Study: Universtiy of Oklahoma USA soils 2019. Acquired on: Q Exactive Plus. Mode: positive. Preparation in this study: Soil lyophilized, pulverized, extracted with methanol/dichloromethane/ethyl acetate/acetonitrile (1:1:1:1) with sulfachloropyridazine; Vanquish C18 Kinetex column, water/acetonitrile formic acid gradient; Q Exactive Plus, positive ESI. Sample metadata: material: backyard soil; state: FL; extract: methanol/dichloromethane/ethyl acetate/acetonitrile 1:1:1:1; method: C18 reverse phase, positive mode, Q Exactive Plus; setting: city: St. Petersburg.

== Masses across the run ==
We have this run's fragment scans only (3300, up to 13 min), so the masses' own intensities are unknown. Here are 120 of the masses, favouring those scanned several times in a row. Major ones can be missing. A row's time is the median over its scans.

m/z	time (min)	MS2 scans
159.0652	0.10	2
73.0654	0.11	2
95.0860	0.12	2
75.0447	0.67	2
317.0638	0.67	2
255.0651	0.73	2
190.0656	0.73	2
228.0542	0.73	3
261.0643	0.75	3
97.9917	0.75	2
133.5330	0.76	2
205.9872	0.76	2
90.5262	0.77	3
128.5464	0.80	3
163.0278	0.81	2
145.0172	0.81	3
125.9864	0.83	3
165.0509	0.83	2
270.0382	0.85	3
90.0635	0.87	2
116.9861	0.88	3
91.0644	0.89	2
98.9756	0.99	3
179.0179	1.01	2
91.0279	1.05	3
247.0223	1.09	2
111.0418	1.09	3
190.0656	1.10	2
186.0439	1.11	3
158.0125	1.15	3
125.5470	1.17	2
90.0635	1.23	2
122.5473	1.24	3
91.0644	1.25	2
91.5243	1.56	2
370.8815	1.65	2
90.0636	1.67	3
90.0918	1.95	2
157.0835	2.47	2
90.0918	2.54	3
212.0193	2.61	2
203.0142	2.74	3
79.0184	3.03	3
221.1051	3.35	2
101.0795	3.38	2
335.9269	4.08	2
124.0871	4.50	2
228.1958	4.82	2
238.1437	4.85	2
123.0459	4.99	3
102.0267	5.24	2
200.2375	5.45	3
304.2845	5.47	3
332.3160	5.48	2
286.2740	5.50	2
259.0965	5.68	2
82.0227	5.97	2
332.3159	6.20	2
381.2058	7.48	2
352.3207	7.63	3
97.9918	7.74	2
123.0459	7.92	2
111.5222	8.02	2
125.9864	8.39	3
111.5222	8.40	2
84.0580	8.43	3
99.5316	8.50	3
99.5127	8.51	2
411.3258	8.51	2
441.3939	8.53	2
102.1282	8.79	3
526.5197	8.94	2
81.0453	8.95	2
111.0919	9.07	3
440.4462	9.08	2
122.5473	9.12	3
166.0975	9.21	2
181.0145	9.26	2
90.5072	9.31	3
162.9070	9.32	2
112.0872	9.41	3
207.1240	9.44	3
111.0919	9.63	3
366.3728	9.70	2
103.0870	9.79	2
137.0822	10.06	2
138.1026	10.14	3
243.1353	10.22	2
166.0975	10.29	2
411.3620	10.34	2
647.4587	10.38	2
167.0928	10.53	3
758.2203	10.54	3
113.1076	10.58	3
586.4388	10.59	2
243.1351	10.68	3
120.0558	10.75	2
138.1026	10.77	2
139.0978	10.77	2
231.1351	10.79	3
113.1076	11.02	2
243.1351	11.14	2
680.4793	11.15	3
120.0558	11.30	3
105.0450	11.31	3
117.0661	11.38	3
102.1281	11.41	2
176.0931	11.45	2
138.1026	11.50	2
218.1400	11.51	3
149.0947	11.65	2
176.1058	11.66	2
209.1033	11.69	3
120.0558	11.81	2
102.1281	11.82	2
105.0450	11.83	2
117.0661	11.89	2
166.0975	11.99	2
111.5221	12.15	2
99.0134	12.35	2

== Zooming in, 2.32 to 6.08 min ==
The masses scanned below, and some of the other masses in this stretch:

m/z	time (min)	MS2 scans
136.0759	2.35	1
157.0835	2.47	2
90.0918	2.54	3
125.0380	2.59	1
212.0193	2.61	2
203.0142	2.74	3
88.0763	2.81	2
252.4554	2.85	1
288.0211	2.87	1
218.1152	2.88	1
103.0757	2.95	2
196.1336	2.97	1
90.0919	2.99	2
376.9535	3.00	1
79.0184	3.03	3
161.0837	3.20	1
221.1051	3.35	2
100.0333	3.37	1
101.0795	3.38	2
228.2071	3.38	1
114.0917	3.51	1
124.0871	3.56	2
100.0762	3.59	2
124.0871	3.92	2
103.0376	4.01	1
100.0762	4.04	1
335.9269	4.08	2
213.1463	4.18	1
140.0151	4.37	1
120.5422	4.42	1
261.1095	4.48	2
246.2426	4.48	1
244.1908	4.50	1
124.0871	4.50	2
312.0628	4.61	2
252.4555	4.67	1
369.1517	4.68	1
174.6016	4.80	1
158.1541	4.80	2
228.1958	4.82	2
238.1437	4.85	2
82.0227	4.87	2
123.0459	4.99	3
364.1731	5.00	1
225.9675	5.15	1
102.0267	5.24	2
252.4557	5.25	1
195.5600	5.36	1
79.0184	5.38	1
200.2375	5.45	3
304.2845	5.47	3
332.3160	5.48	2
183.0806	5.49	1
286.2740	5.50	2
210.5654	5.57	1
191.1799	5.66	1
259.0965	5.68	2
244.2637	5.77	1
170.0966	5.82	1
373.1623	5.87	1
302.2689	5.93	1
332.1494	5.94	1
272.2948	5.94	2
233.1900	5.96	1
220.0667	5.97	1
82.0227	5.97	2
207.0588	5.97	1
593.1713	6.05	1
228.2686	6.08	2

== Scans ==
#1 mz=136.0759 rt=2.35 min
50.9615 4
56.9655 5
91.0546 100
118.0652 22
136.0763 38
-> Assigned ions: 118.0652 C8H8N+, 91.0546 C7H7+. The ion is C8H10NO+.

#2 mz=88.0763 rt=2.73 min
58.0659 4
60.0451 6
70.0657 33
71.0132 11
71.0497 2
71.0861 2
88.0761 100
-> C4H10NO+; most likely C4H9NO as [M+H]+. No structure assigned.
Ranked candidates for C4H9NO [M+H]+:
  9% 2-(1-Aziridinyl)ethanol, OCCN1CC1
  4% pyrrolidin-3-ol, OC1CCNC1
  87% not listed

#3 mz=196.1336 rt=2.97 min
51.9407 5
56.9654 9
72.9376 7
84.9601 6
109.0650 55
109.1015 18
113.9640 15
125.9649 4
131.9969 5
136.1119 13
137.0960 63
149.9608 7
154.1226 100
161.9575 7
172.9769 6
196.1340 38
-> Fragments: 154.1226 C9H16NO+, 137.0960 C9H13O+, 109.1015 C8H13+, 109.0650 C7H9O+. The ion is C11H18NO2+.

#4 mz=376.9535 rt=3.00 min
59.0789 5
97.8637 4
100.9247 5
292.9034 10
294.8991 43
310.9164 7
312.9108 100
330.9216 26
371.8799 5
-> Likely inorganic or metal-containing ion.

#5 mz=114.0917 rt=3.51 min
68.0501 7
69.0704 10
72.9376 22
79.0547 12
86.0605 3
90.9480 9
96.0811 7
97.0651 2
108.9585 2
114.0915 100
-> Precursor loses H2O to 96.0811, H2O + NH3 to 79.0547, CH3NO to 69.0704, C2H6O to 68.0501. Peaks explained: 97.0651 C6H9O+, 96.0811 C6H10N+, 86.0605 C4H8NO+, 79.0547 C6H7+, 69.0704 C5H9+, 68.0501 C4H6N+. C6H12NO+; most likely C6H11NO as [M+H]+. No structure assigned.
Ranked candidates for C6H11NO [M+H]+:
  43% Caprolactam, OC1=NCCCCC1
  3% cyclopentanecarboxamide, NC(=O)C1CCCC1
  3% 2-hydroxyhexanenitrile, CCCCC(O)C#N
  51% not listed

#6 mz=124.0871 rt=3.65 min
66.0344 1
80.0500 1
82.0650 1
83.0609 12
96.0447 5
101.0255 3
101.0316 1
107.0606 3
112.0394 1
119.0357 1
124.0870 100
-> Fragments: 107.0606 C6H7N2+, 83.0609 C4H7N2+, 80.0500 C5H6N+, 66.0344 C4H4N+. The ion is C6H10N3+. Class: Diazines.

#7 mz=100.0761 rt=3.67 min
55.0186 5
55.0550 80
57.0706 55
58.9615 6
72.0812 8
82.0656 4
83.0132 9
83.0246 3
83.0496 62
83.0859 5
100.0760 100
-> Fragments: 83.0496 C5H7O+, 72.0812 C4H10N+, 57.0706 C4H9+, 55.0550 C4H7+. The ion is C5H10NO+.

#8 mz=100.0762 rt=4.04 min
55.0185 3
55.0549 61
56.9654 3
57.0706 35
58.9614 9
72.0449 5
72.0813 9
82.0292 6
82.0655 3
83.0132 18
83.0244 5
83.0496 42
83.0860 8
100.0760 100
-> Fragment formulas: 83.0496 C5H7O+, 55.0549 C4H7+. The ion is C5H10NO+.

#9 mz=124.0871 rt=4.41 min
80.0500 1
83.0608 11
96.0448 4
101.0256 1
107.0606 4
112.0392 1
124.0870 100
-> Fragments: 107.0606 C6H7N2+, 83.0608 C4H7N2+, 80.0500 C5H6N+. The ion is C6H10N3+. Class: Diazines.

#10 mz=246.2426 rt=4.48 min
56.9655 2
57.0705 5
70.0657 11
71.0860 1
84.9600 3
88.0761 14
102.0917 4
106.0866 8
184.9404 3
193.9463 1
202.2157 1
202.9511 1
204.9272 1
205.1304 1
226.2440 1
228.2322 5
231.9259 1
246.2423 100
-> The ion is C14H32NO2+.

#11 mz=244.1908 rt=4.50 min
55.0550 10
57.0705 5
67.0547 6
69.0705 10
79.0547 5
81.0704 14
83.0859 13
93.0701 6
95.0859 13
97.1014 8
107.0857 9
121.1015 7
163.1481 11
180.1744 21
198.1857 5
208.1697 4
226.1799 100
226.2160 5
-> Peaks explained: 226.1799 C13H24NO2+, 180.1744 C12H22N+, 163.1481 C12H19+, 95.0859 C7H11+, 83.0859 C6H11+, 81.0704 C6H9+. C13H26NO3+; most likely C13H25NO3 as [M+H]+. No structure assigned.
Ranked candidates for C13H25NO3 [M+H]+:
  21% 13-amino-13-oxotridecanoic acid, NC(=O)CCCCCCCCCCCC(=O)O (in silico)
  79% not listed

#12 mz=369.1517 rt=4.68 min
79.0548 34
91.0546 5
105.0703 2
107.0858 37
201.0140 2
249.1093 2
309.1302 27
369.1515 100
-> Peaks explained: 309.1302 C14H22NaO6+, 107.0858 C8H11+, 79.0548 C6H7+. C16H26NaO8+; most likely C16H26O8 as [M+Na]+. No structure assigned.
Ranked candidates for C16H26O8 [M+Na]+:
  36% 3,6,8-triacetyloxyoctyl acetate, CC(=O)OCCC(CCC(CCOC(C)=O)OC(C)=O)OC(C)=O
  7% [6-acetyloxy-2,5-bis(acetyloxymethyl)hexyl] acetate, CC(=O)OCC(CCC(COC(C)=O)COC(C)=O)COC(C)=O
  6% (3,5,6-triacetyloxy-2-methylheptyl) acetate, CC(=O)OCC(C)C(CC(OC(C)=O)C(C)OC(C)=O)OC(C)=O
  51% not listed

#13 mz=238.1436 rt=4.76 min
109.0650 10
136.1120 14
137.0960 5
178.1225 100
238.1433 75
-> Assigned product ions: 178.1225 C11H16NO+, 137.0960 C9H13O+, 136.1120 C9H14N+, 109.0650 C7H9O+. C13H20NO3+; most likely C13H19NO3 as [M+H]+. No structure assigned. Class: Azoles.

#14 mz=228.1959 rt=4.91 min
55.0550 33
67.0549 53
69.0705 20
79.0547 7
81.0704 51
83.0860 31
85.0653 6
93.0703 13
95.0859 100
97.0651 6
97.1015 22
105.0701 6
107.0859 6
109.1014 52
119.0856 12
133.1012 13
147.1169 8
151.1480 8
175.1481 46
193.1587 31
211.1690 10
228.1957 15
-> Peaks explained: 109.1014 C8H13+, 95.0859 C7H11+, 67.0549 C5H7+. The ion is C13H26NO2+.

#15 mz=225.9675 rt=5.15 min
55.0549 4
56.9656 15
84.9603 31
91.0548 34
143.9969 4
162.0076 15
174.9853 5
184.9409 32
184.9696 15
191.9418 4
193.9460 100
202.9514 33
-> Likely inorganic or metal-containing ion.

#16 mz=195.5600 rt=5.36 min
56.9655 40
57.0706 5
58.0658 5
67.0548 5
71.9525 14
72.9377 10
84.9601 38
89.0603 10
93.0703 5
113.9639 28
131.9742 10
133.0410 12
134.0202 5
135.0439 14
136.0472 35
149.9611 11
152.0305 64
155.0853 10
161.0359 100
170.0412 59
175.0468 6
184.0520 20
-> Formula: undetermined. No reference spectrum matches.

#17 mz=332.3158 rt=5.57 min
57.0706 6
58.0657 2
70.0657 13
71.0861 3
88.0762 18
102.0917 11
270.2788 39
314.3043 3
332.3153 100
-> Assigned product ions: 270.2788 C17H36NO+, 102.0917 C5H12NO+, 88.0762 C4H10NO+, 70.0657 C4H8N+. C19H42NO3+; most likely C19H41NO3 as [M+H]+. No structure assigned. Class: Organonitrogen compounds.
Ranked candidates for C19H41NO3 [M+H]+:
  20% CCCCCCCCCCCCCN(CCO)CCOCCO (in silico)
  80% not listed

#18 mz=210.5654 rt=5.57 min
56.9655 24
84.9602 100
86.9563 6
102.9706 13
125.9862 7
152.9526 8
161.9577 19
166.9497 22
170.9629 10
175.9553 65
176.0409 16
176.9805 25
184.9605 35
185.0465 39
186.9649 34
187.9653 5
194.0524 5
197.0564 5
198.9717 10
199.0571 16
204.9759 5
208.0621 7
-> Likely inorganic or metal-containing ion.

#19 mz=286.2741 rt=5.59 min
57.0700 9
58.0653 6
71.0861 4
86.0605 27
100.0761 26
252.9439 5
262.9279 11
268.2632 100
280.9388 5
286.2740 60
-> Assigned product ions: 268.2632 C17H34NO+, 100.0761 C5H10NO+, 86.0605 C4H8NO+. C17H36NO2+; most likely C17H35NO2 as [M+H]+. No structure assigned.

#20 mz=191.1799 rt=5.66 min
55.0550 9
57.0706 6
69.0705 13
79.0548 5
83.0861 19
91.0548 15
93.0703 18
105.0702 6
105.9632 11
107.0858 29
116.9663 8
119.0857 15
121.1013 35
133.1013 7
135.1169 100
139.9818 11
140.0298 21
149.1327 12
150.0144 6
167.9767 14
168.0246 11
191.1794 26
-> Fragments: 135.1169 C10H15+, 121.1013 C9H13+, 107.0858 C8H11+, 83.0861 C6H11+. The ion is C14H23+.

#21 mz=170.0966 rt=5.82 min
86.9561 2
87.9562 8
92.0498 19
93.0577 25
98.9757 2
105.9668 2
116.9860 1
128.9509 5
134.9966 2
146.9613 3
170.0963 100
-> The ion is C12H12N+. Class: Benzene and substituted derivatives.

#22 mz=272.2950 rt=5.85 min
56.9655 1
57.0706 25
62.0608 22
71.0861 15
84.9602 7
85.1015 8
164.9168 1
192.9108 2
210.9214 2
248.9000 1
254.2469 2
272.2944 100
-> Fragment formulas: 62.0608 C2H8NO+, 57.0706 C4H9+. C17H38NO+; most likely C17H37NO as [M+H]+. No structure assigned.
Ranked candidates for C17H37NO [M+H]+:
  12% CCCCCCCCCCCCCC(C)NCCO (in silico)
  10% 2-pentadecoxyethanamine, CCCCCCCCCCCCCCCOCCN
  78% not listed

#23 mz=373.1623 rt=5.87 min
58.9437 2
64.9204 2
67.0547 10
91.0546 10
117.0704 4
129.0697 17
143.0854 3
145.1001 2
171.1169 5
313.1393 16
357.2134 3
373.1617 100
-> C19H26NaO6+; most likely C19H26O6 as [M+Na]+. No structure assigned.

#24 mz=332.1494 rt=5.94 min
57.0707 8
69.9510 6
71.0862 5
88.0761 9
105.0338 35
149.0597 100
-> Fragment formulas: 149.0597 C9H9O2+, 105.0338 C7H5O+, 71.0862 C5H11+, 57.0707 C4H9+. Best structure, with high confidence: Diethylene glycol dibenzoate, O=C(OCCOCCOC(=O)c1ccccc1)c1ccccc1 (C18H18O5, [M+NH4]+). Class: Benzene and substituted derivatives.
Ranked candidates for C18H18O5 [M+NH4]+:
  92% Diethylene glycol dibenzoate, O=C(OCCOCCOC(=O)c1ccccc1)c1ccccc1
  8% not listed

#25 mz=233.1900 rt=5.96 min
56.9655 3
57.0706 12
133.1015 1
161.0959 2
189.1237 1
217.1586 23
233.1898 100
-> Assigned product ions: 217.1586 C15H21O+, 57.0706 C4H9+. The ion is C16H25O+.

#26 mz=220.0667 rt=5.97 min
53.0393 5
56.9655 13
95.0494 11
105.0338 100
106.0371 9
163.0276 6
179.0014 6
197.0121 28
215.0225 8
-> Formula: undetermined. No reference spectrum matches.

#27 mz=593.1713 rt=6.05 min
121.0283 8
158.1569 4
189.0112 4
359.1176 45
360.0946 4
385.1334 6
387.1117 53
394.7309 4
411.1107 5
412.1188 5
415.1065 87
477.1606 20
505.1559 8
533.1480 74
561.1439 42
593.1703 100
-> Fragment formulas: 561.1439 C36H21N2O5+, 505.1559 C34H21N2O3+, 477.1606 C33H21N2O2+, 359.1176 C25H15N2O+. Best ion formula, uncertain: C37H25N2O6+.

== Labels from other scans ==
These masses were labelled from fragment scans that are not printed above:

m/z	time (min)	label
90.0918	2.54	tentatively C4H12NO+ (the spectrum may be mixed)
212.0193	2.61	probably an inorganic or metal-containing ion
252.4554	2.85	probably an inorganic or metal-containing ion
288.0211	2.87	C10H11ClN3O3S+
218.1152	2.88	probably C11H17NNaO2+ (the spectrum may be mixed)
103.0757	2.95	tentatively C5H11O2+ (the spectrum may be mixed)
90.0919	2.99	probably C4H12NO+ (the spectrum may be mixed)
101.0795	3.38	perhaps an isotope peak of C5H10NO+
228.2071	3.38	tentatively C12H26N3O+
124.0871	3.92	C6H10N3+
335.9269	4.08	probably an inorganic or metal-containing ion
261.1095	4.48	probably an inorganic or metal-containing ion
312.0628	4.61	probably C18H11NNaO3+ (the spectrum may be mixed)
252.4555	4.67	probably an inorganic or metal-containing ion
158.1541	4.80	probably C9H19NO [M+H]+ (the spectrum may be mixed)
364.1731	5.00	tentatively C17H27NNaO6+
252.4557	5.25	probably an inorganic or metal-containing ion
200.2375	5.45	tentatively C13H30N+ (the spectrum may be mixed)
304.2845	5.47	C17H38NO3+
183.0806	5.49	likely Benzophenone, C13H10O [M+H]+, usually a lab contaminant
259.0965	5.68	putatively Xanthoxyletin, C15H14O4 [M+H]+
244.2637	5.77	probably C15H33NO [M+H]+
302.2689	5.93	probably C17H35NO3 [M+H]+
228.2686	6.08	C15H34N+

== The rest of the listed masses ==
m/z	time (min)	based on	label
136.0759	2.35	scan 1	C8H10NO+
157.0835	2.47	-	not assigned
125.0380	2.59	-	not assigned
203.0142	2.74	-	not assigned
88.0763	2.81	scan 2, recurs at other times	probably C4H9NO [M+H]+ (perhaps background, or a peak's tail)
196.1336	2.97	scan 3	C11H18NO2+
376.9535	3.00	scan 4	probably an inorganic or metal-containing ion
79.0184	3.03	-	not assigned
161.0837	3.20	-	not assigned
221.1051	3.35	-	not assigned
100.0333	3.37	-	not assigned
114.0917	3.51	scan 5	probably C6H11NO [M+H]+
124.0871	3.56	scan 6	C6H10N3+
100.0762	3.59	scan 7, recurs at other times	C5H10NO+ (perhaps background, or a peak's tail)
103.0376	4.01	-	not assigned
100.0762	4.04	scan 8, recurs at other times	C5H10NO+ (perhaps background, or a peak's tail)
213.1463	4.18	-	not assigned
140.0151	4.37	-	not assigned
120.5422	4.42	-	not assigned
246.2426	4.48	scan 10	C14H32NO2+
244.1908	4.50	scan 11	probably C13H25NO3 [M+H]+
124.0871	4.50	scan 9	C6H10N3+
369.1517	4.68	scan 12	probably C16H26O8 [M+Na]+
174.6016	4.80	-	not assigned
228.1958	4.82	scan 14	C13H26NO2+
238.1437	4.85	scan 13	probably C13H19NO3 [M+H]+
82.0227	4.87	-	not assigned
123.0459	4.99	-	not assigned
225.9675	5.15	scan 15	probably an inorganic or metal-containing ion
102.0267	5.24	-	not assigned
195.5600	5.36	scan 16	not assigned
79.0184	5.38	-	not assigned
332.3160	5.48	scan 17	probably C19H41NO3 [M+H]+
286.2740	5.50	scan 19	probably C17H35NO2 [M+H]+
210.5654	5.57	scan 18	probably an inorganic or metal-containing ion
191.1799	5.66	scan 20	C14H23+
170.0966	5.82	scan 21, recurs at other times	C12H12N+ (perhaps background, or a peak's tail)
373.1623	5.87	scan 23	probably C19H26O6 [M+Na]+
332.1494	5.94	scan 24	Diethylene glycol dibenzoate, C18H18O5 [M+NH4]+, usually a lab contaminant
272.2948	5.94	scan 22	probably C17H37NO [M+H]+
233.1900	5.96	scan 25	C16H25O+
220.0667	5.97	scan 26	not assigned
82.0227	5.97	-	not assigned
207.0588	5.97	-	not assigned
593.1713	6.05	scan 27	tentatively C37H25N2O6+